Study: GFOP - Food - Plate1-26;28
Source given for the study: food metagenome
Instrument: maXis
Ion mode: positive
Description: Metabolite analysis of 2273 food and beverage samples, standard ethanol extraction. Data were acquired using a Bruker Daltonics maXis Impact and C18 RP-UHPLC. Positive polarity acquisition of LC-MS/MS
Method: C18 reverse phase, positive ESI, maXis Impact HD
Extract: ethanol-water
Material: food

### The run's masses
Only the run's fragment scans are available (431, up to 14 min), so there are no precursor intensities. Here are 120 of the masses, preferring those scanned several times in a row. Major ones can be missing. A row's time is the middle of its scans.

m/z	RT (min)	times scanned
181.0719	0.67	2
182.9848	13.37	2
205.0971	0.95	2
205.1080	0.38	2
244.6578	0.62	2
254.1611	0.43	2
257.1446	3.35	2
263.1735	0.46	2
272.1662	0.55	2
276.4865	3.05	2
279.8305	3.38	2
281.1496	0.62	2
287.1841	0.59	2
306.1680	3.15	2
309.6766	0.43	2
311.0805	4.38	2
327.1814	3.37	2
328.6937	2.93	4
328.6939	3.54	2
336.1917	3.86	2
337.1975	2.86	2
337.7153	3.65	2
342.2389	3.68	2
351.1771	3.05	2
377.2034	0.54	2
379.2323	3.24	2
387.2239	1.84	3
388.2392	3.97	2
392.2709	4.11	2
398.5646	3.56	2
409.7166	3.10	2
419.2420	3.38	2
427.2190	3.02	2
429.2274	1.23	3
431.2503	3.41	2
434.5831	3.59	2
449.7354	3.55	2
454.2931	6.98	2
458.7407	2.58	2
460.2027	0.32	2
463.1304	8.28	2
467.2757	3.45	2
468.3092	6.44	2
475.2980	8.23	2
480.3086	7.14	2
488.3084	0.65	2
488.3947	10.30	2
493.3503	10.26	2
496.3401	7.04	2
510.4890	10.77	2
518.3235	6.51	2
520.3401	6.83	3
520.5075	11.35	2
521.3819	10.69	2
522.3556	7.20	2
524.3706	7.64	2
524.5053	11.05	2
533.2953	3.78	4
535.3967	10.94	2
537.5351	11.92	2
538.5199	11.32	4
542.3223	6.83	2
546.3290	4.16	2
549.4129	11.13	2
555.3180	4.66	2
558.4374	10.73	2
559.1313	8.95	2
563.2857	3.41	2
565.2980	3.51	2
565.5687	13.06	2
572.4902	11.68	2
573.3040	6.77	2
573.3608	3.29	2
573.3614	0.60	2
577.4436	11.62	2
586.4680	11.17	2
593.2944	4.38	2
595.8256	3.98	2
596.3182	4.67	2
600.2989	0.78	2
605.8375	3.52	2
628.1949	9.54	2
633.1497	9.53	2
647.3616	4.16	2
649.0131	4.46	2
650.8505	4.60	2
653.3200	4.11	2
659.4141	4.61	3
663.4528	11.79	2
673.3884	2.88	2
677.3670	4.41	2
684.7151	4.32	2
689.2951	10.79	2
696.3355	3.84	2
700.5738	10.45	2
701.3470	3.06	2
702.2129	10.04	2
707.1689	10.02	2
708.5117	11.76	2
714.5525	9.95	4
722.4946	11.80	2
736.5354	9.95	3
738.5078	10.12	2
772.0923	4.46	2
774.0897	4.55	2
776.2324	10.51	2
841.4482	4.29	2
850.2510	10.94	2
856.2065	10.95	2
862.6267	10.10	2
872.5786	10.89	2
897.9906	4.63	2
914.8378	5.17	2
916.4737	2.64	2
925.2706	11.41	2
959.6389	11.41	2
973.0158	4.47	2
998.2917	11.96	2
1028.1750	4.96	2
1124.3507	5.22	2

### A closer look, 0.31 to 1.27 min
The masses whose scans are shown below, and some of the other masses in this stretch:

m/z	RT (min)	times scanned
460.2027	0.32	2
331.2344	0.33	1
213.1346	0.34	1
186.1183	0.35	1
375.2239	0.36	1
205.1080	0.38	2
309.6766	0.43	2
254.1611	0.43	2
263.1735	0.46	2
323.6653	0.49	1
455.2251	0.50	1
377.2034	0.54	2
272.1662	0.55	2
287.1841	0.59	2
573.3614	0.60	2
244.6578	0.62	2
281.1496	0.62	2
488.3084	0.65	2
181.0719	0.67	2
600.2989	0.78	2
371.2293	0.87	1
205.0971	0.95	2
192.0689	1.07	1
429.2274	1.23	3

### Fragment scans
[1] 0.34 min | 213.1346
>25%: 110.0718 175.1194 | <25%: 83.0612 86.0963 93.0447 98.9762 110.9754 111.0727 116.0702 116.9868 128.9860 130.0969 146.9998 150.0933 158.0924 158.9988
Ion C9H17N4O2+, likely [M+H]+ of C9H16N4O2; structure open. Likely class: Carboxylic acids and derivatives.
Annotated peaks: 83.0612 = C4H7N2+ | 86.0963 = C5H12N+ | 93.0447 = C5H5N2+ | 110.0718 = C5H8N3+ | 116.0702 = C5H10NO2+ loss of C4H7N3 | 130.0969 = C5H12N3O+ loss of C4H5NO | 158.0924 = C6H12N3O2+ loss of C3H5N | 175.1194 = C6H15N4O2+ loss of C3H2
Structure candidates for C9H16N4O2 [M+H]+, most likely first: 0.15 3-aminopropyl (2S)-2-amino-3-(1H-imidazol-5-yl)propanoate, NCCCOC(=O)C(N)Cc1cnc[nH]1 | 0.08 NC(Cc1cnc[nH]1)C(=O)NCCCO (in silico) | 0.03 CC(O)CNC(=O)C(N)Cc1cnc[nH]1 (in silico) | 0.74 something else

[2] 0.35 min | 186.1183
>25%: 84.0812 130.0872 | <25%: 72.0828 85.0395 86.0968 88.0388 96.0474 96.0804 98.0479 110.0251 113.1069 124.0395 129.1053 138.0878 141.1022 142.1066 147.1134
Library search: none. No formula scored well. Small ions: 113.1069 C6H13N2+.

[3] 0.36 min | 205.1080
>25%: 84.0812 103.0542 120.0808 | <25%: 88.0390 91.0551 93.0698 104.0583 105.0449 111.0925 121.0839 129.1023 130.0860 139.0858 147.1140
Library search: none. Candidate ion formulas, none certain: C10H13N4O+ 0.08. Small ions: 129.1023 C6H13N2O+, 120.0808 C8H10N+, 84.0812 C5H10N+. Commonly read as 120.0808 (phenylalanine immonium), 84.0812 (lysine or pipecolate immonium), though other structures fit.

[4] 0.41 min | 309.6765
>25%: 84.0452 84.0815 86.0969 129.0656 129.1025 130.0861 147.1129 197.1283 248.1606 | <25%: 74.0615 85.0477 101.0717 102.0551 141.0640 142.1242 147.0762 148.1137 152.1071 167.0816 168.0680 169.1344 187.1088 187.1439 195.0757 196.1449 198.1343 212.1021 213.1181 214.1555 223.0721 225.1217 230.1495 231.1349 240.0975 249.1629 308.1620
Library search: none. No formula scored well. Small ions: 102.0551 C4H8NO2+, 101.0717 C4H9N2O+, 86.0969 C5H12N+, 84.0815 C5H10N+. Commonly read as 86.0969 (leucine or isoleucine immonium), 84.0815 (lysine or pipecolate immonium), though other structures fit.

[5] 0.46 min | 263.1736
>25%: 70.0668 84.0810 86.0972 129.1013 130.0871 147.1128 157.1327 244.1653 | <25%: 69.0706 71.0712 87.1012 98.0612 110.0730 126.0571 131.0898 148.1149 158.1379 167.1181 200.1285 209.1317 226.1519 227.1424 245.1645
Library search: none. No formula scored well. Small ions: 147.1128 C6H15N2O2+, 86.0972 C5H12N+, 84.0810 C5H10N+, 69.0706 C5H9+. Commonly read as 86.0972 (leucine or isoleucine immonium), 84.0810 (lysine or pipecolate immonium), though other structures fit.

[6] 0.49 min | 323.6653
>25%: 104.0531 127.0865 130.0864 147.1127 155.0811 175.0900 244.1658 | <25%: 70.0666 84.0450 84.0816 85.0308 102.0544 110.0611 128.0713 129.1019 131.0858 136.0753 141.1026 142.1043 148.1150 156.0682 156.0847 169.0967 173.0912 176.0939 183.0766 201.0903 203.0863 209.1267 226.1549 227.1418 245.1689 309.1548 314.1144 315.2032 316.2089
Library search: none. No formula scored well. Small ions: 102.0544 C4H8NO2+, 84.0450 C4H6NO+. Commonly read as 84.0450 (glutamate or glutamine fragment), though other structures fit.

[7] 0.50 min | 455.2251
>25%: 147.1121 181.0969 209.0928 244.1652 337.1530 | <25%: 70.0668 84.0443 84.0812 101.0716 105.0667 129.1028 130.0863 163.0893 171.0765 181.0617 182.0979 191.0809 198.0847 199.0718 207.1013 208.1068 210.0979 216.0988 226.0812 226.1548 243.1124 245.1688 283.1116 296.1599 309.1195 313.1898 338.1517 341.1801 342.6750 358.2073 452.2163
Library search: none. No formula scored well. Small ions: 171.0765 C7H11N2O3+, 147.1121 C6H15N2O2+, 130.0863 C6H12NO2+, 129.1028 C6H13N2O+, 101.0716 C4H9N2O+, 84.0812 C5H10N+, 84.0443 C4H6NO+.

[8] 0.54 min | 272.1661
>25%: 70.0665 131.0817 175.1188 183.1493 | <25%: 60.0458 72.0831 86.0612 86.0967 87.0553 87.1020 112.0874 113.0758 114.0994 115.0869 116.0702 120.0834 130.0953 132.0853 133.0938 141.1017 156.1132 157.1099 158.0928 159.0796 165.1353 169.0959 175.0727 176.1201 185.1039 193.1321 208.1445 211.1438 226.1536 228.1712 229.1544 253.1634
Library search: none. No formula scored well. Small ions: 116.0702 C5H10NO2+, 86.0967 C5H12N+.

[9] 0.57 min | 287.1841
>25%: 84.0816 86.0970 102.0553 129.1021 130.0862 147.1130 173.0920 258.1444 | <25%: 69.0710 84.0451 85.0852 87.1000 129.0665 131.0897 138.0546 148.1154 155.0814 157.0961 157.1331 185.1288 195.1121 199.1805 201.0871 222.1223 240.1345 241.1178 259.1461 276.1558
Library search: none. No formula scored well. Small ions: 86.0970 C5H12N+, 84.0451 C4H6NO+. Commonly read as 86.0970 (leucine or isoleucine immonium), 84.0451 (glutamate or glutamine fragment), though other structures fit.

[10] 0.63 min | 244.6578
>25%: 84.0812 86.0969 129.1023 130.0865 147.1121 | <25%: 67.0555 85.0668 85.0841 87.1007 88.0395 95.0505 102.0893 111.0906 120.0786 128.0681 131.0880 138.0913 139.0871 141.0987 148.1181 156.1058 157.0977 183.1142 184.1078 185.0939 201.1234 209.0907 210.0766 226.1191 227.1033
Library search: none. No formula scored well.

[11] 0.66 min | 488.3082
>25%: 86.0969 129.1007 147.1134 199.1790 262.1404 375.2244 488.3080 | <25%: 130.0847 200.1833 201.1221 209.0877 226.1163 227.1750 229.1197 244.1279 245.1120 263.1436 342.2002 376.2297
Ion C22H42N5O7+, likely [M+H]+ of C22H41N5O7; structure open. Likely class: Polypeptides.
Annotated peaks: 86.0969 = C5H12N+ | 147.1134 = C6H15N2O2+ | 209.0877 = C5H13N4O5+ | 227.1750 = C12H23N2O2+ | 262.1404 = C10H20N3O5+ | 375.2244 = C16H31N4O6+ | 488.3080 = C22H42N5O7+ precursor

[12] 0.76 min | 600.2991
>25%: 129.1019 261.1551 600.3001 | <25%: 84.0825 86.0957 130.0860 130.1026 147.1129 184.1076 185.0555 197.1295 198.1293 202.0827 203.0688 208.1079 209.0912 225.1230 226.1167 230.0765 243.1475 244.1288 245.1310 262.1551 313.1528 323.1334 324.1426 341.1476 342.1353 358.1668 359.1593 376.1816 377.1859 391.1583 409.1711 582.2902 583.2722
Ion C25H42N7O10+, likely [M+H]+ of C25H41N7O10; structure open. Likely class: Peptidomimetics.
Annotated peaks: 129.1019 = C6H13N2O+ | 130.0860 = C6H12NO2+ | 147.1129 = C6H15N2O2+ | 185.0555 = C7H9N2O4+ | 209.0912 = C10H13N2O3+ | 225.1230 = C11H17N2O3+ | 230.0765 = C8H12N3O5+ | 244.1288 = C10H18N3O4+ | 261.1551 = C10H21N4O4+ | 262.1551 = C14H20N3O2+ | 341.1476 = C16H23NO7+• | 359.1593 = C19H23N2O5+ | 376.1816 = C14H26N5O7+ | 409.1711 = C18H25N4O7+ | 582.2902 = C25H40N7O9+ loss of H2O | 583.2722 = C25H39N6O10+ loss of NH3 | 600.3001 = C25H42N7O10+ precursor
Structure candidates for C25H41N7O10 [M+H]+, most likely first: 0.15 CCC(C)C(NC(=O)C1CCC(=O)N1)C(=O)NC(CC(=O)O)C(=O)NC(CC(N)=O)C(=O)NC(CCCCN)C(=O)O (in silico) | 0.85 something else

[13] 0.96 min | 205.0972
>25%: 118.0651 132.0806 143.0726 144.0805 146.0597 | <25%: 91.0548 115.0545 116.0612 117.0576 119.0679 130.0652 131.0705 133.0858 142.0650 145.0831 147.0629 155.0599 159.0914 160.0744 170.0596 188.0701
Tryptophan, C11H12N2O2, [M+H]+, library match (level 2). SMILES NC(Cc1c[nH]c2ccccc12)C(=O)O. Compound class: Organoheterocyclic compounds > Indoles and derivatives.
Annotated peaks: 91.0548 = C7H7+ | 115.0545 = C9H7+ loss of C2H6N2O2 | 117.0576 = C8H7N+• | 118.0651 = C8H8N+ loss of C3H5NO2 | 130.0652 = C9H8N+ indolylmethyl (quinolinium) | 132.0806 = C9H10N+ loss of C2H3NO2 | 142.0650 = C10H8N+ loss of CH5NO2 | 143.0726 = C10H9N+• | 144.0805 = C10H10N+ loss of CH3NO2 | 146.0597 = C9H8NO+ loss of C2H5NO | 159.0914 = C10H11N2+ tryptophan immonium | 170.0596 = C11H8NO+ loss of H2O + NH3 | 188.0701 = C11H10NO2+ loss of NH3

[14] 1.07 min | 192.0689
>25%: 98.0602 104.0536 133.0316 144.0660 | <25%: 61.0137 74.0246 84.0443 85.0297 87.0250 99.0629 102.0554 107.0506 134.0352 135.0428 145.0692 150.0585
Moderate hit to N-acetyl-dl-methionine, CSCCC(NC(C)=O)C(=O)O; C7H13NO3S as [M+H]+. The formula is firmer than the structure. Could also be CCCC(=O)NC(CS)C(=O)O. Belongs to Organic acids and derivatives / Carboxylic acids and derivatives.
Annotated peaks: 74.0246 = C2H4NO2+ | 84.0443 = C4H6NO+ | 98.0602 = C5H8NO+ loss of C2H6O2S | 102.0554 = C4H8NO2+ loss of C3H6OS | 104.0536 = C4H10NS+ loss of C3H4O3 | 133.0316 = C5H9O2S+ loss of C2H5NO | 144.0660 = C6H10NO3+ loss of CH4S | 150.0585 = C5H12NO2S+ loss of C2H2O

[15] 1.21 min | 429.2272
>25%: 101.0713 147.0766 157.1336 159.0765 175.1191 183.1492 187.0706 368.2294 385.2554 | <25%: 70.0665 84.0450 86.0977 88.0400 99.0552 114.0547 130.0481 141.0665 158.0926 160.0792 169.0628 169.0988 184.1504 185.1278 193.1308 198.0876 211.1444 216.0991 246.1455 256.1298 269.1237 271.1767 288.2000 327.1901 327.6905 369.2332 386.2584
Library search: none. No formula scored well. Small ions: 159.0765 C6H11N2O3+, 157.1336 C8H17N2O+, 147.0766 C5H11N2O3+, 114.0547 C5H8NO2+, 101.0713 C4H9N2O+, 99.0552 C4H7N2O+, 88.0400 C3H6NO2+, 84.0450 C4H6NO+. Commonly read as 84.0450 (glutamate or glutamine fragment), though other structures fit.

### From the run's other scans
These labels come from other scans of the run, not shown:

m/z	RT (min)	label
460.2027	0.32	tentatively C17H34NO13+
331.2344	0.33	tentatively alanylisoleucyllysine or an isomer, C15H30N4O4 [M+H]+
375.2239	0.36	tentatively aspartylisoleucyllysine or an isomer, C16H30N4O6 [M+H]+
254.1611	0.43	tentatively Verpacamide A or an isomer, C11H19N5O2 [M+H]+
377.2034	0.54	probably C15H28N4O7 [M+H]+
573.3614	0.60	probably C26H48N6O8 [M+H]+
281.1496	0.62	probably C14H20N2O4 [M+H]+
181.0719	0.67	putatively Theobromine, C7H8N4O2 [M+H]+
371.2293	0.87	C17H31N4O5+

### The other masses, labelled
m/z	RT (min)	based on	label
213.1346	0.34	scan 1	probably C9H16N4O2 [M+H]+
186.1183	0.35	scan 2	not assigned
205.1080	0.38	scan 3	not assigned
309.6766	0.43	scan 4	not assigned
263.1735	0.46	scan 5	not assigned
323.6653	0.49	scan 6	not assigned
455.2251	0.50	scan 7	not assigned
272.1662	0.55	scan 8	not assigned
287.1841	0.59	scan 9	not assigned
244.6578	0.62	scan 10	not assigned
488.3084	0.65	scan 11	probably C22H41N5O7 [M+H]+
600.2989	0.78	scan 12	probably C25H41N7O10 [M+H]+
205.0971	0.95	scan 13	putatively Tryptophan, C11H12N2O2 [M+H]+
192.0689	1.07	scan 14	tentatively N-acetyl-dl-methionine or an isomer, C7H13NO3S [M+H]+
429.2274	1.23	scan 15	not assigned